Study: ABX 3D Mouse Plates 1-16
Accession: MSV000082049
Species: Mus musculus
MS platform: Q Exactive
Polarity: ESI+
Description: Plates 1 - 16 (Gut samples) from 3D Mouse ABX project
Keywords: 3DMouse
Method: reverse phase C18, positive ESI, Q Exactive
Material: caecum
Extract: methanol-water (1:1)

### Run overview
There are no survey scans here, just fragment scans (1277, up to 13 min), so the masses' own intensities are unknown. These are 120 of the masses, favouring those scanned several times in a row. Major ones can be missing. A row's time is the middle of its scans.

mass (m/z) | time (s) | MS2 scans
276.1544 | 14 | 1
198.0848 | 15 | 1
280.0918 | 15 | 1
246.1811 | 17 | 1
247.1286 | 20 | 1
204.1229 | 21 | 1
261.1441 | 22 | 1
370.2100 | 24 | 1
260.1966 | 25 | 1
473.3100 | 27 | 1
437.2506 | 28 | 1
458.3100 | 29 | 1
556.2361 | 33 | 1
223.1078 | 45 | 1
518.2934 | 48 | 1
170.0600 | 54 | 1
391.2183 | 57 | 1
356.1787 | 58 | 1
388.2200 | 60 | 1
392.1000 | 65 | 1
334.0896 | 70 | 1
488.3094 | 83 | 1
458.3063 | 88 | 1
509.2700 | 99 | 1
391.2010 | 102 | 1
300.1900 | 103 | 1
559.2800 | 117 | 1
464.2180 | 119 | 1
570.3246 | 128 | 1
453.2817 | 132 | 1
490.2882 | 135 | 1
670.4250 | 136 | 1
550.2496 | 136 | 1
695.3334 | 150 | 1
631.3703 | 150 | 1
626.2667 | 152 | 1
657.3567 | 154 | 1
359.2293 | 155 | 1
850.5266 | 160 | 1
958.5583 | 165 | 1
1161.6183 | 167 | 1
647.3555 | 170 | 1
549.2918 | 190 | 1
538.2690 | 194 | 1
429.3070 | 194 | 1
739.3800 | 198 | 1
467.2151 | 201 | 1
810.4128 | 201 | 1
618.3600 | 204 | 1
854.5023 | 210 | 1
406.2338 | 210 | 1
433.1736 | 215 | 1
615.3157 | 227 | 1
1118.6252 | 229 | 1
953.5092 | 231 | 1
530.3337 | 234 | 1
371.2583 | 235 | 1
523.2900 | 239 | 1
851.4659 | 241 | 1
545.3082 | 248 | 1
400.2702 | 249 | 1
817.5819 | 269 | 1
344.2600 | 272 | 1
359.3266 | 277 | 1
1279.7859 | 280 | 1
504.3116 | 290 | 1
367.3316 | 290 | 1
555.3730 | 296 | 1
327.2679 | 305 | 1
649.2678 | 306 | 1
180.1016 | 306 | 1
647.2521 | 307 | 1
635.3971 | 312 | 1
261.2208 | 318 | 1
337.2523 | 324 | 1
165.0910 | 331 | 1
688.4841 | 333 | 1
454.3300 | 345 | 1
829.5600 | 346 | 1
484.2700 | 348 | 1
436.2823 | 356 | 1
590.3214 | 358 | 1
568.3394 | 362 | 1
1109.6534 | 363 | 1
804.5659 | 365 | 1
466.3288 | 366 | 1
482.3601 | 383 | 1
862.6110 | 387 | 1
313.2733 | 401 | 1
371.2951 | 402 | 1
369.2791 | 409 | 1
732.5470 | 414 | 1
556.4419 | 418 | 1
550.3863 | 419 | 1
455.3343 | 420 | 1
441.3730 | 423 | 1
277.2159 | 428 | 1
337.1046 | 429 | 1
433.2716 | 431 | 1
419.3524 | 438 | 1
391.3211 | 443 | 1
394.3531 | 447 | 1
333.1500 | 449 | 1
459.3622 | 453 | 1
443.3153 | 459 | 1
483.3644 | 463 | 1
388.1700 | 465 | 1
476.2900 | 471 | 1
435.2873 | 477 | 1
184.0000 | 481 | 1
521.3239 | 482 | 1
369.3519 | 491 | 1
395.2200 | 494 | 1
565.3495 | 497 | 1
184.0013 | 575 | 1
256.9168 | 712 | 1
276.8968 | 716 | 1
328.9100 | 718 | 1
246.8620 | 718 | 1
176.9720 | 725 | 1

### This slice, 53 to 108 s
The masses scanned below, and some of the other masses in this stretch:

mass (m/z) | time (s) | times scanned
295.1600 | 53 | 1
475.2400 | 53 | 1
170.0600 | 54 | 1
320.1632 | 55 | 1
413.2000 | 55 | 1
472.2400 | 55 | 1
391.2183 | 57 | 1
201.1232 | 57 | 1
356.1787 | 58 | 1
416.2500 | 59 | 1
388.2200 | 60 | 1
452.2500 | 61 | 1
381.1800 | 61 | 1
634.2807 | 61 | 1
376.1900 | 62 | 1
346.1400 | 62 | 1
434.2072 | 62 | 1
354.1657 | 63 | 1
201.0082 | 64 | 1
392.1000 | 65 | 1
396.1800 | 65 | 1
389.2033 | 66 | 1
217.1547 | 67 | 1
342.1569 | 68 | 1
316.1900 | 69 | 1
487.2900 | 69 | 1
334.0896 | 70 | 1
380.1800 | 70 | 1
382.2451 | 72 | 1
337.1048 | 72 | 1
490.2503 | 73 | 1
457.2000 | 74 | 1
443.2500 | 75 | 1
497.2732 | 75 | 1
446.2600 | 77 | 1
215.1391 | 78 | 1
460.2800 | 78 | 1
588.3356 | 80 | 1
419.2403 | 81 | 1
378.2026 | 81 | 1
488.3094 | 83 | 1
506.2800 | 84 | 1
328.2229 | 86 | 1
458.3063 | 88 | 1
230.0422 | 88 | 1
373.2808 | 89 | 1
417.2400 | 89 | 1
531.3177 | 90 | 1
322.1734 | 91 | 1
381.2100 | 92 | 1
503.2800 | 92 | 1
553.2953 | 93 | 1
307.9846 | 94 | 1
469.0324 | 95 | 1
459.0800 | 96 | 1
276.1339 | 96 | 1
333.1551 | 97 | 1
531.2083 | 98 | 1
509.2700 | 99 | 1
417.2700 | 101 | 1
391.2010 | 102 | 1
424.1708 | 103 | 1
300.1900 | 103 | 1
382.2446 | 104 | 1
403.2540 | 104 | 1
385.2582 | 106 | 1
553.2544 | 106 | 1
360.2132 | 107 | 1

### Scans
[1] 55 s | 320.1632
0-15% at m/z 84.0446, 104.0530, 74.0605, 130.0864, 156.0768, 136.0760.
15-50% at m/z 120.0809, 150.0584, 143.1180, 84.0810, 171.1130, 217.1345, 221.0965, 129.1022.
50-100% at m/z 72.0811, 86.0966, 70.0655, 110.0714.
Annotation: Ion C13H26N3O4S+, likely [M+H]+ of C13H25N3O4S; structure open.
Assigned peaks: 221.0965 = C8H17N2O3S+ (loss of C5H9NO) | 217.1345 = C13H17N2O+ | 171.1130 = C8H15N2O2+ (loss of C5H11NO2S) | 156.0768 = C6H10N3O2+ (loss of C7H16O2S) | 150.0584 = C5H12NO2S+ (loss of C8H14N2O2) | 143.1180 = C7H15N2O+ (loss of C6H11NO3S) | 136.0760 = C8H10NO+ | 130.0864 = C6H12NO2+ (loss of C7H14N2O2S) | 120.0809 = C8H10N+ | 110.0714 = C5H8N3+ | 104.0530 = C4H10NS+ | 86.0966 = C5H12N+ | 84.0810 = C5H10N+ | 84.0446 = C4H6NO+ | 74.0605 = C3H8NO+ | 72.0811 = C4H10N+ | 70.0655 = C4H8N+
Possible structures for C13H25N3O4S [M+H]+ (probability): Val-Ala-Met, CSCCC(NC(=O)C(C)NC(=O)C(N)C(C)C)C(=O)O: 0.28 | none of these: 0.72

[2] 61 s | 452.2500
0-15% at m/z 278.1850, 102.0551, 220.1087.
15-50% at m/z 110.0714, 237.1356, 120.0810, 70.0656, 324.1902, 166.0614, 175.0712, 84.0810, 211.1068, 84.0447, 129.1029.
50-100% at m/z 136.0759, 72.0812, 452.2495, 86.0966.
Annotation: Ion C19H35N5NaO6+, likely [M+Na]+ of C19H35N5O6; structure open.
Assigned peaks: 452.2495 = precursor | 324.1902 = C14H27N3NaO4+ (loss of C5H8N2O2) | 278.1850 = C13H25N3NaO2+ (loss of C6H10N2O4) | 220.1087 = C11H14N3O2+ | 211.1068 = C8H13N5O2+• | 175.0712 = C6H11N2O4+ | 166.0614 = C7H8N3O2+ | 136.0759 = C8H10NO+ | 120.0810 = C8H10N+ | 110.0714 = C5H8N3+ | 102.0551 = C4H8NO2+ | 86.0966 = C5H12N+ | 84.0810 = C5H10N+ | 84.0447 = C4H6NO+ | 72.0812 = C4H10N+ | 70.0656 = C4H8N+

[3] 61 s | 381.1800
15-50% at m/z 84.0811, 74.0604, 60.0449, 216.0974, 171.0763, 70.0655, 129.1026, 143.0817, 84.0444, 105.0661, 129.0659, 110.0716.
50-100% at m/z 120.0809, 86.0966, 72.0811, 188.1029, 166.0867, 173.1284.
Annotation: Formula candidates: C22H25N2O4+ 0.52; C14H29N4O6S+ 0.47. Top candidate: [M+H]+ of C22H24N2O4. Assuming C22H25N2O4+: assigned product ions: 173.1284 C8H17N2O2+, 171.0763 C7H11N2O3+, 166.0867 C9H12NO2+, 143.0817 C6H11N2O2+, 129.0659 C5H9N2O2+, 120.0809 C8H10N+, 105.0661 C3H9N2O2+, 86.0966 C5H12N+, 84.0811 C5H10N+, 84.0444 C4H6NO+, 74.0604 C3H8NO+, 72.0811 C4H10N+, 70.0655 C4H8N+, 60.0449 C2H6NO+. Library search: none.

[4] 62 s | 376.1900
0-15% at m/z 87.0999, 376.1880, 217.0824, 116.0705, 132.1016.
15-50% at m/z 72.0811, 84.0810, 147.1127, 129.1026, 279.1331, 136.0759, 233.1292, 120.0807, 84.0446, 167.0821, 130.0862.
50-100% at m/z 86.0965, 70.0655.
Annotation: Low-mass fragments fit 167.0821 C8H11N2O2+, 147.1127 C6H15N2O2+, 136.0759 C8H10NO+, 130.0862 C6H12NO2+, 120.0807 C8H10N+, 116.0705 C5H10NO2+, 86.0965 C5H12N+, 84.0810 C5H10N+, 84.0446 C4H6NO+, 72.0811 C4H10N+, 70.0655 C4H8N+. Formula candidates: C16H30N3O5S+ 0.46. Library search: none.

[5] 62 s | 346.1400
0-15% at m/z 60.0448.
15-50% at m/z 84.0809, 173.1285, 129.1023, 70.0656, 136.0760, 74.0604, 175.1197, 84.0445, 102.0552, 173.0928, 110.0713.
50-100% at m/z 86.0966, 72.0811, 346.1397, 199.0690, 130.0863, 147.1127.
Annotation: Tentative composition C12H25N3NaO5S+. Another ion of the same compound would help confirm this.
Assigned peaks: 346.1397 = precursor | 199.0690 = C6H12N2NaO4+ (loss of C6H13NOS) | 173.1285 = C8H17N2O2+ (loss of C4H8NNaO3S) | 173.0928 = C7H13N2O3+ (loss of C5H12NNaO2S) | 147.1127 = C6H15N2O2+ (loss of C6H10NNaO3S) | 136.0760 = C8H10NO+ | 130.0863 = C6H12NO2+ | 110.0713 = C5H8N3+ | 102.0552 = C4H8NO2+ | 86.0966 = C5H12N+ | 84.0809 = C5H10N+ | 84.0445 = C4H6NO+ | 74.0604 = C3H8NO+ | 72.0811 = C4H10N+ | 70.0656 = C4H8N+ | 60.0448 = C2H6NO+

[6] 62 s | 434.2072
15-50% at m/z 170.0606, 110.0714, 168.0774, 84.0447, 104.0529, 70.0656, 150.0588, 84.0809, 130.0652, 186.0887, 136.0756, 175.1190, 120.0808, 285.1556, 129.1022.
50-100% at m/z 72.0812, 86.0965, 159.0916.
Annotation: Ion C17H32N5O6S+, likely [M+H]+ of C17H31N5O6S; structure open. This scan alone may not settle the call.
Assigned peaks: 285.1556 = C12H21N4O4+ (loss of C5H11NO2S) | 175.1190 = C6H15N4O2+ | 170.0606 = C11H8NO+ | 168.0774 = C7H10N3O2+ | 159.0916 = C10H11N2+ | 150.0588 = C5H12NO2S+ | 136.0756 = C8H10NO+ | 130.0652 = C9H8N+ | 120.0808 = C8H10N+ | 110.0714 = C5H8N3+ | 104.0529 = C4H10NS+ | 86.0965 = C5H12N+ | 84.0809 = C5H10N+ | 84.0447 = C4H6NO+ | 72.0812 = C4H10N+ | 70.0656 = C4H8N+
Possible structures for C17H31N5O6S [M+H]+ (probability): CSCCC(NC(=O)C(CC(N)=O)NC(=O)CNC(=O)C(N)CC(C)C)C(=O)O (in silico): 0.07 | CCC(C)C(N)C(=O)NCC(=O)NC(CC(N)=O)C(=O)NC(CCSC)C(=O)O (in silico): 0.03 | none of these: 0.90

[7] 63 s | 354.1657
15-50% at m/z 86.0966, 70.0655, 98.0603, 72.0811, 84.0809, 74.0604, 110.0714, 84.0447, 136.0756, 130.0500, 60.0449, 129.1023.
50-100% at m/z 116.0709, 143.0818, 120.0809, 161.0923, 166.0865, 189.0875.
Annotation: [M+H]+ of C16H23N3O6; probably Ser-Thr-Phe, CC(O)C(NC(=O)C(N)CO)C(=O)NC(Cc1ccccc1)C(=O)O or a near isomer. Likely class: Polypeptides.
Assigned peaks: 189.0875 = C7H13N2O4+ (loss of C9H11NO2) | 166.0865 = C9H12NO2+ (loss of C7H12N2O4) | 161.0923 = C6H13N2O3+ (loss of C10H11NO3) | 143.0818 = C6H11N2O2+ | 136.0756 = C8H10NO+ | 130.0500 = C5H8NO3+ | 120.0809 = C8H10N+ | 116.0709 = C5H10NO2+ | 110.0714 = C5H8N3+ | 98.0603 = C5H8NO+ | 86.0966 = C5H12N+ | 84.0809 = C5H10N+ | 84.0447 = C4H6NO+ | 74.0604 = C3H8NO+ | 72.0811 = C4H10N+ | 70.0655 = C4H8N+ | 60.0449 = C2H6NO+

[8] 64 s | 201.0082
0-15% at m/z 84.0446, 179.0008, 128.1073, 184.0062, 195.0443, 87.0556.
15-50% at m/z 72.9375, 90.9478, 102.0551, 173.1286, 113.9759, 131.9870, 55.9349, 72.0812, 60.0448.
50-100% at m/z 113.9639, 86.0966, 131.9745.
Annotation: Likely inorganic or metal-containing ion.

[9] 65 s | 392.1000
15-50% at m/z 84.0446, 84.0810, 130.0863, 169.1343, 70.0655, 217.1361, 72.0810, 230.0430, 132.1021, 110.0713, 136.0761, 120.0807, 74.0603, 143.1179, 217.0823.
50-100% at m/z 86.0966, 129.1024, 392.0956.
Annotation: Low-mass fragments fit 169.1343 C9H17N2O+, 143.1179 C7H15N2O+, 136.0761 C8H10NO+, 132.1021 C6H14NO2+, 130.0863 C6H12NO2+, 120.0807 C8H10N+, 110.0713 C5H8N3+, 86.0966 C5H12N+, 84.0810 C5H10N+, 84.0446 C4H6NO+, 74.0603 C3H8NO+, 72.0810 C4H10N+, 70.0655 C4H8N+. No confident formula. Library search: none.

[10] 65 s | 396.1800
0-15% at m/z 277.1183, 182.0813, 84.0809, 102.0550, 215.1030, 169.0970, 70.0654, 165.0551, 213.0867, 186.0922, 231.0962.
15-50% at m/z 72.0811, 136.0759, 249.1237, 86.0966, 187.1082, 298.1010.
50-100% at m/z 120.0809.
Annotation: Tentative composition C15H30N3O7S+. Another ion of the same compound would help confirm this.
Assigned peaks: 277.1183 = C14H17N2O4+ | 249.1237 = C13H17N2O3+ | 231.0962 = C13H15N2S+ | 215.1030 = C9H15N2O4+ (loss of C6H15NO3S) | 213.0867 = C9H13N2O4+ | 187.1082 = C8H15N2O3+ | 186.0922 = C12H12NO+ | 182.0813 = C9H12NO3+ | 169.0970 = C8H13N2O2+ | 165.0551 = C9H9O3+ | 136.0759 = C8H10NO+ | 120.0809 = C8H10N+ | 102.0550 = C4H8NO2+ | 86.0966 = C5H12N+ | 84.0809 = C5H10N+ | 72.0811 = C4H10N+ | 70.0654 = C4H8N+

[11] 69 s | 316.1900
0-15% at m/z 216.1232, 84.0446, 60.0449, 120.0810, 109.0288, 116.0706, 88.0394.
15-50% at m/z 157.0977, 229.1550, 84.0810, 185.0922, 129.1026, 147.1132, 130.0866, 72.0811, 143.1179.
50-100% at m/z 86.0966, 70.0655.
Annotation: Low-mass fragments fit 143.1179 C7H15N2O+, 130.0866 C6H12NO2+, 120.0810 C8H10N+, 116.0706 C5H10NO2+, 109.0288 C6H5O2+, 88.0394 C3H6NO2+, 86.0966 C5H12N+, 84.0810 C5H10N+, 84.0446 C4H6NO+, 72.0811 C4H10N+, 70.0655 C4H8N+, 60.0449 C2H6NO+. No confident formula. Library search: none.

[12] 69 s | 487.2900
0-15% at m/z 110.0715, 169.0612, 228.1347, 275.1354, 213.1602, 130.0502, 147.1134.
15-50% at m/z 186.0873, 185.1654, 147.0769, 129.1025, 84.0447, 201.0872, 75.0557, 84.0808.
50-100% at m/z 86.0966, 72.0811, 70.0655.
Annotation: Low-mass fragments fit 169.0612 C7H9N2O3+, 147.1134 C6H15N2O2+, 147.0769 C5H11N2O3+, 130.0502 C5H8NO3+, 110.0715 C5H8N3+, 86.0966 C5H12N+, 84.0808 C5H10N+, 84.0447 C4H6NO+, 75.0557 C2H7N2O+, 72.0811 C4H10N+, 70.0655 C4H8N+. No confident formula. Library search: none.

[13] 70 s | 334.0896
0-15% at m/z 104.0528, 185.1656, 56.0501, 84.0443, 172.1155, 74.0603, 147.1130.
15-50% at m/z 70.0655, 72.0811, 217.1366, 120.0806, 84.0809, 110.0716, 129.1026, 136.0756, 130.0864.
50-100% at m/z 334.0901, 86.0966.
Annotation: Low-mass fragments fit 147.1130 C6H15N2O2+, 136.0756 C8H10NO+, 130.0864 C6H12NO2+, 120.0806 C8H10N+, 110.0716 C5H8N3+, 86.0966 C5H12N+, 84.0809 C5H10N+, 84.0443 C4H6NO+, 74.0603 C3H8NO+, 72.0811 C4H10N+, 70.0655 C4H8N+, 56.0501 C3H6N+. Formula candidates: C20H16NO2S+ 0.17. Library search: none.

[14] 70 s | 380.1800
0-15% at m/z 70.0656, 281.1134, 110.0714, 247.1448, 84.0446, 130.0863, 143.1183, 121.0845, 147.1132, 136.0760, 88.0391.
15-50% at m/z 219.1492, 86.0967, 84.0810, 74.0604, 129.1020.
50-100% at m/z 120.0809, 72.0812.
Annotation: [M+H]+ of C18H25N3O6; a weak lead is Val-Phe-Asp, CC(C)C(N)C(=O)NC(Cc1ccccc1)C(=O)NC(CC(=O)O)C(=O)O or something close to it. Likely class: Polypeptides.
Assigned peaks: 281.1134 = C13H17N2O5+ (loss of C5H9NO) | 247.1448 = C14H19N2O2+ (loss of C4H7NO4) | 219.1492 = C13H19N2O+ (loss of C5H7NO5) | 147.1132 = C6H15N2O2+ | 143.1183 = C7H15N2O+ | 136.0760 = C8H10NO+ | 130.0863 = C6H12NO2+ | 120.0809 = C8H10N+ | 110.0714 = C5H8N3+ | 86.0967 = C5H12N+ | 84.0810 = C5H10N+ | 84.0446 = C4H6NO+ | 74.0604 = C3H8NO+ | 72.0812 = C4H10N+ | 70.0656 = C4H8N+

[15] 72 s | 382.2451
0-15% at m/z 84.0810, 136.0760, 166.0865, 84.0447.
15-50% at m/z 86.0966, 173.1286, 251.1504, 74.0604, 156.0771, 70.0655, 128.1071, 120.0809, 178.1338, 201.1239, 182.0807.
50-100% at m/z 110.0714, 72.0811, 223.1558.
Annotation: [M+H]+ of C18H31N5O4; a weak lead is CCC(C)C(NC(=O)C(Cc1cnc[nH]1)NC(=O)C(N)CC(C)C)C(=O)O or something close to it. Likely class: Polypeptides.
Assigned peaks: 251.1504 = C12H19N4O2+ (loss of C6H13NO2) | 223.1558 = C11H19N4O+ (loss of C7H13NO3) | 201.1239 = C9H17N2O3+ (loss of C9H15N3O) | 182.0807 = C9H12NO3+ | 178.1338 = C10H16N3+ | 173.1286 = C8H17N2O2+ | 166.0865 = C9H12NO2+ | 156.0771 = C6H10N3O2+ | 136.0760 = C8H10NO+ | 128.1071 = C7H14NO+ | 120.0809 = C8H10N+ | 110.0714 = C5H8N3+ | 86.0966 = C5H12N+ | 84.0810 = C5H10N+ | 84.0447 = C4H6NO+ | 74.0604 = C3H8NO+ | 72.0811 = C4H10N+ | 70.0655 = C4H8N+

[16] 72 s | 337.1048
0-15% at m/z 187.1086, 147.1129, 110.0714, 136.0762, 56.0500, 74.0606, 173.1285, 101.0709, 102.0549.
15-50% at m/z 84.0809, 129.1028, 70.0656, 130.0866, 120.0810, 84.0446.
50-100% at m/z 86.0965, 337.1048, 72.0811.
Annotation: Low-mass fragments fit 173.1285 C8H17N2O2+, 147.1129 C6H15N2O2+, 136.0762 C8H10NO+, 130.0866 C6H12NO2+, 120.0810 C8H10N+, 110.0714 C5H8N3+, 102.0549 C4H8NO2+, 101.0709 C4H9N2O+, 86.0965 C5H12N+, 84.0809 C5H10N+, 84.0446 C4H6NO+, 74.0606 C3H8NO+, 72.0811 C4H10N+, 70.0656 C4H8N+, 56.0500 C3H6N+. No confident formula. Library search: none.

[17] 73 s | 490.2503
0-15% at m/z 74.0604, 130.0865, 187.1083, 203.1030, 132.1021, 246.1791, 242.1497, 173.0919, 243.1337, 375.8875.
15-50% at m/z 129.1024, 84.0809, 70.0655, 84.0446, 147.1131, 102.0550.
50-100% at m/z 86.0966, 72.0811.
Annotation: Tentative composition C20H36N5O9+.
Assigned peaks: 243.1337 = C11H19N2O4+ | 242.1497 = C11H20N3O3+ | 203.1030 = C8H15N2O4+ | 187.1083 = C8H15N2O3+ | 173.0919 = C7H13N2O3+ | 147.1131 = C6H15N2O2+ | 132.1021 = C6H14NO2+ | 130.0865 = C6H12NO2+ | 102.0550 = C4H8NO2+ | 86.0966 = C5H12N+ | 84.0809 = C5H10N+ | 84.0446 = C4H6NO+ | 74.0604 = C3H8NO+ | 72.0811 = C4H10N+ | 70.0655 = C4H8N+

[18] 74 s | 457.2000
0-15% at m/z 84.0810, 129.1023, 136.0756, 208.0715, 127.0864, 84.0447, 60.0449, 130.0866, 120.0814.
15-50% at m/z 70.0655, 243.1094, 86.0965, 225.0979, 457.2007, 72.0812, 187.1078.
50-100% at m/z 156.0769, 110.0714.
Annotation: Low-mass fragments fit 156.0769 C6H10N3O2+, 136.0756 C8H10NO+, 110.0714 C5H8N3+, 86.0965 C5H12N+, 84.0810 C5H10N+, 72.0812 C4H10N+, 70.0655 C4H8N+. No confident formula. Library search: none.

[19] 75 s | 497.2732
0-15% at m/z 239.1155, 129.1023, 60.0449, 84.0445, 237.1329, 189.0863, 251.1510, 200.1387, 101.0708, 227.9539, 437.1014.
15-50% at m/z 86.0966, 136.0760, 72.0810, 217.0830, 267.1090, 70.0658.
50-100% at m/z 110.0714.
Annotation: Low-mass fragments fit 136.0760 C8H10NO+, 110.0714 C5H8N3+, 101.0708 C4H9N2O+, 86.0966 C5H12N+, 84.0445 C4H6NO+, 72.0810 C4H10N+, 70.0658 C4H8N+, 60.0449 C2H6NO+. No confident formula. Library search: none.

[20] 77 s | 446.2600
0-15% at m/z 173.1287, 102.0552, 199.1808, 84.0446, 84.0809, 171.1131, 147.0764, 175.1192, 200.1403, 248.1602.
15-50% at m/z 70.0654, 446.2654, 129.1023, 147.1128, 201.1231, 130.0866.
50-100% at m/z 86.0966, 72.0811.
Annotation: Ion C19H36N5O7+, likely [M+H]+ of C19H35N5O7; structure open. This scan alone may not settle the call.
Assigned peaks: 446.2654 = precursor | 248.1602 = C10H22N3O4+ (loss of C9H14N2O3) | 201.1231 = C9H17N2O3+ | 200.1403 = C9H18N3O2+ | 199.1808 = C11H23N2O+ | 175.1192 = C6H15N4O2+ | 173.1287 = C8H17N2O2+ | 171.1131 = C8H15N2O2+ | 147.1128 = C6H15N2O2+ | 147.0764 = C5H11N2O3+ | 130.0866 = C6H12NO2+ | 102.0552 = C4H8NO2+ | 86.0966 = C5H12N+ | 84.0809 = C5H10N+ | 84.0446 = C4H6NO+ | 72.0811 = C4H10N+ | 70.0654 = C4H8N+
Possible structures for C19H35N5O7 [M+H]+ (probability): CC(C)CC(NC(=O)C(CO)NC(=O)C(CCC(N)=O)NC(=O)C(N)C(C)C)C(=O)O (in silico): 0.09 | CCC(C)C(NC(=O)C(CO)NC(=O)C(CCC(N)=O)NC(=O)C(N)C(C)C)C(=O)O (in silico): 0.05 | none of these: 0.86

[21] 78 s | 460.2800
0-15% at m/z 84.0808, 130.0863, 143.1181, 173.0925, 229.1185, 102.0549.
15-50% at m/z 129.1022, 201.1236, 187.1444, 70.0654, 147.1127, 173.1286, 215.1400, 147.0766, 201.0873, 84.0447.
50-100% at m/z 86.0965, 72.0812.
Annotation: Formula candidates: C25H38N3O5+ 0.60. Top candidate: [M+H]+ of C25H37N3O5. Assuming C25H38N3O5+: fragments: 229.1185 C10H17N2O4+, 215.1400 C10H19N2O3+, 201.1236 C9H17N2O3+, 201.0873 C8H13N2O4+, 187.1444 C9H19N2O2+, 173.1286 C8H17N2O2+, 173.0925 C7H13N2O3+, 147.1127 C6H15N2O2+, 147.0766 C5H11N2O3+, 143.1181 C7H15N2O+, 130.0863 C6H12NO2+, 102.0549 C4H8NO2+, 86.0965 C5H12N+, 84.0808 C5H10N+, 84.0447 C4H6NO+, 72.0812 C4H10N+, 70.0654 C4H8N+. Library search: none.

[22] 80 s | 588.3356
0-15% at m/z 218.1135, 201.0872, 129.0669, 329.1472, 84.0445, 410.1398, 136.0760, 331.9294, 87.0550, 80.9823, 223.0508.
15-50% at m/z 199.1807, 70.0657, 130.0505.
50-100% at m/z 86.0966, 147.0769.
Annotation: Ion C25H46N7O9+, likely [M+H]+ of C25H45N7O9; structure open. This scan alone may not settle the call.
Assigned peaks: 223.0508 = C13H7N2O2+ | 218.1135 = C8H16N3O4+ | 201.0872 = C8H13N2O4+ | 199.1807 = C11H23N2O+ | 147.0769 = C5H11N2O3+ | 136.0760 = C8H10NO+ | 130.0505 = C5H8NO3+ | 129.0669 = C5H9N2O2+ | 87.0550 = C3H7N2O+ | 86.0966 = C5H12N+ | 84.0445 = C4H6NO+ | 70.0657 = C4H8N+

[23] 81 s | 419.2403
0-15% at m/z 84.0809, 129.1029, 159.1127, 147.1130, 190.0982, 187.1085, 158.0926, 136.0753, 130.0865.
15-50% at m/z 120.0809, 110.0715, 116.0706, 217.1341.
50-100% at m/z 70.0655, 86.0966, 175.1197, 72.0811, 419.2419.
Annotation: Ion C20H31N6O4+, likely [M+H]+ of C20H30N6O4; structure open.
Assigned peaks: 419.2419 = precursor | 217.1341 = C13H17N2O+ | 190.0982 = C10H12N3O+ | 187.1085 = C8H15N2O3+ | 175.1197 = C6H15N4O2+ | 159.1127 = C7H15N2O2+ | 158.0926 = C6H12N3O2+ | 147.1130 = C6H15N2O2+ | 136.0753 = C8H10NO+ | 130.0865 = C6H12NO2+ | 120.0809 = C8H10N+ | 116.0706 = C5H10NO2+ | 110.0715 = C5H8N3+ | 86.0966 = C5H12N+ | 84.0809 = C5H10N+ | 72.0811 = C4H10N+ | 70.0655 = C4H8N+
Possible structures for C20H30N6O4 [M+H]+ (probability): Pro-Arg-Phe, NC(N)=NCCCC(NC(=O)C1CCCN1)C(=O)NC(Cc1ccccc1)C(=O)O: 0.19 | none of these: 0.81

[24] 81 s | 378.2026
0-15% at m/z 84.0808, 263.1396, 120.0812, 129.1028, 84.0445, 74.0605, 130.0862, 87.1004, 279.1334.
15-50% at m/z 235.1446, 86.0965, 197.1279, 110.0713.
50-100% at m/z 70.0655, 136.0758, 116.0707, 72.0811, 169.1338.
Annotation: [M+H]+ of C19H27N3O5; a weak lead is Val-Tyr-Pro, CC(C)C(N)C(=O)NC(Cc1ccc(O)cc1)C(=O)N1CCCC1C(=O)O or something close to it.
Assigned peaks: 263.1396 = C14H19N2O3+ (loss of C5H9NO2) | 235.1446 = C13H19N2O2+ (loss of C6H9NO3) | 197.1279 = C10H17N2O2+ (loss of C9H11NO3) | 169.1338 = C9H17N2O+ | 136.0758 = C8H10NO+ | 120.0812 = C8H10N+ | 116.0707 = C5H10NO2+ | 110.0713 = C5H8N3+ | 86.0965 = C5H12N+ | 84.0808 = C5H10N+ | 84.0445 = C4H6NO+ | 74.0605 = C3H8NO+ | 72.0811 = C4H10N+ | 70.0655 = C4H8N+
Possible structures for C19H27N3O5 [M+H]+ (probability): Val-Tyr-Pro, CC(C)C(N)C(=O)NC(Cc1ccc(O)cc1)C(=O)N1CCCC1C(=O)O: 0.25 | Tyr-Val-Pro, CC(C)C(NC(=O)C(N)Cc1ccc(O)cc1)C(=O)N1CCCC1C(=O)O: 0.21 | none of these: 0.54

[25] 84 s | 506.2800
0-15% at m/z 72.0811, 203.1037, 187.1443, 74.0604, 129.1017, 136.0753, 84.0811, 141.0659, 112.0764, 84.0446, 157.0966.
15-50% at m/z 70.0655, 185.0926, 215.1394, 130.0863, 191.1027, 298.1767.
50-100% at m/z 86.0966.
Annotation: Tentative composition C21H40N5O9+.
Assigned peaks: 298.1767 = C14H24N3O4+ | 215.1394 = C10H19N2O3+ | 203.1037 = C8H15N2O4+ | 191.1027 = C7H15N2O4+ | 187.1443 = C9H19N2O2+ | 185.0926 = C8H13N2O3+ | 157.0966 = C7H13N2O2+ | 141.0659 = C6H9N2O2+ | 136.0753 = C8H10NO+ | 130.0863 = C6H12NO2+ | 112.0764 = C6H10NO+ | 86.0966 = C5H12N+ | 84.0811 = C5H10N+ | 84.0446 = C4H6NO+ | 74.0604 = C3H8NO+ | 72.0811 = C4H10N+ | 70.0655 = C4H8N+
Possible structures for C21H39N5O9 [M+H]+ (probability): CC(C)CC(NC(=O)C(NC(=O)C(N)C(C)O)C(C)O)C(=O)NC(C(=O)NC(C)C(=O)O)C(C)O (in silico): 0.11 | none of these: 0.89

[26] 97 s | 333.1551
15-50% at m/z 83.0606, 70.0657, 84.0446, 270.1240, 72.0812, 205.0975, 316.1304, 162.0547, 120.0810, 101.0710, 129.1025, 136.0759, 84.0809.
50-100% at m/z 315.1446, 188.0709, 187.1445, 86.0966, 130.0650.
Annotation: [M+H]+ of C16H20N4O4; a weak lead is Glutaminyl-tryptophan, NC(=O)CCC(N)C(=O)NC(Cc1c[nH]c2ccccc12)C(=O)O or something close to it. Likely class: Carboxylic acids and derivatives.
Assigned peaks: 316.1304 = C16H18N3O4+ (loss of NH3) | 315.1446 = C16H19N4O3+ (loss of H2O) | 270.1240 = C15H16N3O2+ (loss of CH5NO2) | 205.0975 = C11H13N2O2+ (loss of C5H8N2O2) | 188.0709 = C11H10NO2+ (loss of C5H11N3O2) | 162.0547 = C9H8NO2+ (loss of C7H13N3O2) | 136.0759 = C8H10NO+ (loss of C8H11N3O3) | 130.0650 = C9H8N+ | 120.0810 = C8H10N+ | 101.0710 = C4H9N2O+ | 86.0966 = C5H12N+ | 84.0809 = C5H10N+ | 84.0446 = C4H6NO+ | 83.0606 = C4H7N2+ | 72.0812 = C4H10N+ | 70.0657 = C4H8N+

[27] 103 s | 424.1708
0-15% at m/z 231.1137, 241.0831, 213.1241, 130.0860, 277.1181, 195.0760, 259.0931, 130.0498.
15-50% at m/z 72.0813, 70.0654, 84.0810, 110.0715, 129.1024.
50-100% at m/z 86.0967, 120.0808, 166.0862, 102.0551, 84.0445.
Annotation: [M+H]+ of C19H25N3O8; a weak lead is Glu-Glu-Phe, NC(CCC(=O)O)C(=O)NC(CCC(=O)O)C(=O)NC(Cc1ccccc1)C(=O)O or something close to it.
Assigned peaks: 277.1181 = C14H17N2O4+ (loss of C5H9NO4) | 259.0931 = C10H15N2O6+ (loss of C9H11NO2) | 241.0831 = C10H13N2O5+ (loss of C9H13NO3) | 231.1137 = C13H15N2O2+ (loss of C6H11NO6) | 213.1241 = C10H17N2O3+ | 195.0760 = C9H11N2O3+ | 166.0862 = C9H12NO2+ | 130.0860 = C6H12NO2+ | 130.0498 = C5H8NO3+ | 120.0808 = C8H10N+ | 110.0715 = C5H8N3+ | 102.0551 = C4H8NO2+ | 86.0967 = C5H12N+ | 84.0810 = C5H10N+ | 84.0445 = C4H6NO+ | 72.0813 = C4H10N+ | 70.0654 = C4H8N+

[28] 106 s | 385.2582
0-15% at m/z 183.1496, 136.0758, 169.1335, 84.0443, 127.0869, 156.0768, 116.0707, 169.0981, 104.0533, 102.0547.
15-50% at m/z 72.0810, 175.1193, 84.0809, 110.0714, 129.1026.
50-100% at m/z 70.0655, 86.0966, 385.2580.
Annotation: Low-mass fragments fit 169.1335 C9H17N2O+, 156.0768 C6H10N3O2+, 136.0758 C8H10NO+, 127.0869 C6H11N2O+, 116.0707 C5H10NO2+, 110.0714 C5H8N3+, 102.0547 C4H8NO2+, 86.0966 C5H12N+, 84.0809 C5H10N+, 84.0443 C4H6NO+, 72.0810 C4H10N+, 70.0655 C4H8N+. No confident formula. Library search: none.

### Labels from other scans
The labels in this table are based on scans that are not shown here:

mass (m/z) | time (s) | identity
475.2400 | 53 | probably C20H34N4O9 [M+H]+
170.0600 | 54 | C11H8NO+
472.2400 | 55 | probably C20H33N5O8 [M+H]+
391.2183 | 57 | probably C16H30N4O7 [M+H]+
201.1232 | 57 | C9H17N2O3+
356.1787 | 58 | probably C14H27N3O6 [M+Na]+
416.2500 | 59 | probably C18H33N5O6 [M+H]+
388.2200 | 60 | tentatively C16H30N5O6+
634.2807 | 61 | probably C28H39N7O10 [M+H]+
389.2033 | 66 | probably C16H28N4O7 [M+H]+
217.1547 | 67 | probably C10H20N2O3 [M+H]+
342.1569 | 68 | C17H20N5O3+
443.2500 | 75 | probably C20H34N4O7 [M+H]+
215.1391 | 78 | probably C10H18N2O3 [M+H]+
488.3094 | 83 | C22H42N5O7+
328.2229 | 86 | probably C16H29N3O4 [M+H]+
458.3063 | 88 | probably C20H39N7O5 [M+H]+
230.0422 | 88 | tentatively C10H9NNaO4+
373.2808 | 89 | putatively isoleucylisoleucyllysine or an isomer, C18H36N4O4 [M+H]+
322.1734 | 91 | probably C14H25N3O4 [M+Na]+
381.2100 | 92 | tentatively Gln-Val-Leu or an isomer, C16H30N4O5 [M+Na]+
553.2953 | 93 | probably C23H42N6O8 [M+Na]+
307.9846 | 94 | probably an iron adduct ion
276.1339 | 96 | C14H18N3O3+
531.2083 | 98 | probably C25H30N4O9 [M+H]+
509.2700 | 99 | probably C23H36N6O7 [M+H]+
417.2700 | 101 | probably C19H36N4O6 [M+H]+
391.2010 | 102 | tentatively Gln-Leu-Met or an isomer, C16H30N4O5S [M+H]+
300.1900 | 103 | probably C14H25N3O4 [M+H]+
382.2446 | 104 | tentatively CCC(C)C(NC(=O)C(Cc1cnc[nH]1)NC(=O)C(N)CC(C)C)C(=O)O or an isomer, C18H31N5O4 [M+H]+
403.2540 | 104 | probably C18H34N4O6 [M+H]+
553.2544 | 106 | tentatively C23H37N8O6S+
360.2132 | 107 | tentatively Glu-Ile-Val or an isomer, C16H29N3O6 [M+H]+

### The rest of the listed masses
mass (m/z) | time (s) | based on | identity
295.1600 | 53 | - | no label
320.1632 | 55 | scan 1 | probably C13H25N3O4S [M+H]+
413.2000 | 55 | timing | probably [M+Na]+ of the molecule that gives 391.2183 (C16H30N4O7)
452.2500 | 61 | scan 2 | probably C19H35N5O6 [M+Na]+
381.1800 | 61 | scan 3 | no label
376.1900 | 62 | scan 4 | no label
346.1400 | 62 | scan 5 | tentatively C12H25N3NaO5S+
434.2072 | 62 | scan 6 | probably C17H31N5O6S [M+H]+
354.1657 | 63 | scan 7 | likely Ser-Thr-Phe or an isomer, C16H23N3O6 [M+H]+
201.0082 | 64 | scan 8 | probably an inorganic or metal-containing ion
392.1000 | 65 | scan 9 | no label
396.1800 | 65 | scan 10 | tentatively C15H30N3O7S+
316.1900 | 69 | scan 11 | no label
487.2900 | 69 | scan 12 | no label
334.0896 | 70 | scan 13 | no label
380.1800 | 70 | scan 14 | tentatively Val-Phe-Asp or an isomer, C18H25N3O6 [M+H]+
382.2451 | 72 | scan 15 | tentatively CCC(C)C(NC(=O)C(Cc1cnc[nH]1)NC(=O)C(N)CC(C)C)C(=O)O or an isomer, C18H31N5O4 [M+H]+
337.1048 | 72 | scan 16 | no label
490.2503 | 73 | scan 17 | tentatively C20H36N5O9+
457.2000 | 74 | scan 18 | no label
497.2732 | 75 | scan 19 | no label
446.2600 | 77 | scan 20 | probably C19H35N5O7 [M+H]+
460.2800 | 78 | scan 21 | no label
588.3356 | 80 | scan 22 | probably C25H45N7O9 [M+H]+
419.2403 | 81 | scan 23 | probably C20H30N6O4 [M+H]+
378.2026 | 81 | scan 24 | tentatively Val-Tyr-Pro or an isomer, C19H27N3O5 [M+H]+
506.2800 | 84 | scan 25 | tentatively C21H40N5O9+
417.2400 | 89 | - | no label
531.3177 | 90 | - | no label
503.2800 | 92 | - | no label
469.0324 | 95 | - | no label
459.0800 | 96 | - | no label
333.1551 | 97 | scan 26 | tentatively Glutaminyl-tryptophan or an isomer, C16H20N4O4 [M+H]+
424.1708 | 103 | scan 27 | tentatively Glu-Glu-Phe or an isomer, C19H25N3O8 [M+H]+
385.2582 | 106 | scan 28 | no label

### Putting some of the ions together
- At 57 s, 2 masses probably come from one molecule, C16H30N4O7: 391.2183 [M+H]+ and 413.2000 [M+Na]+.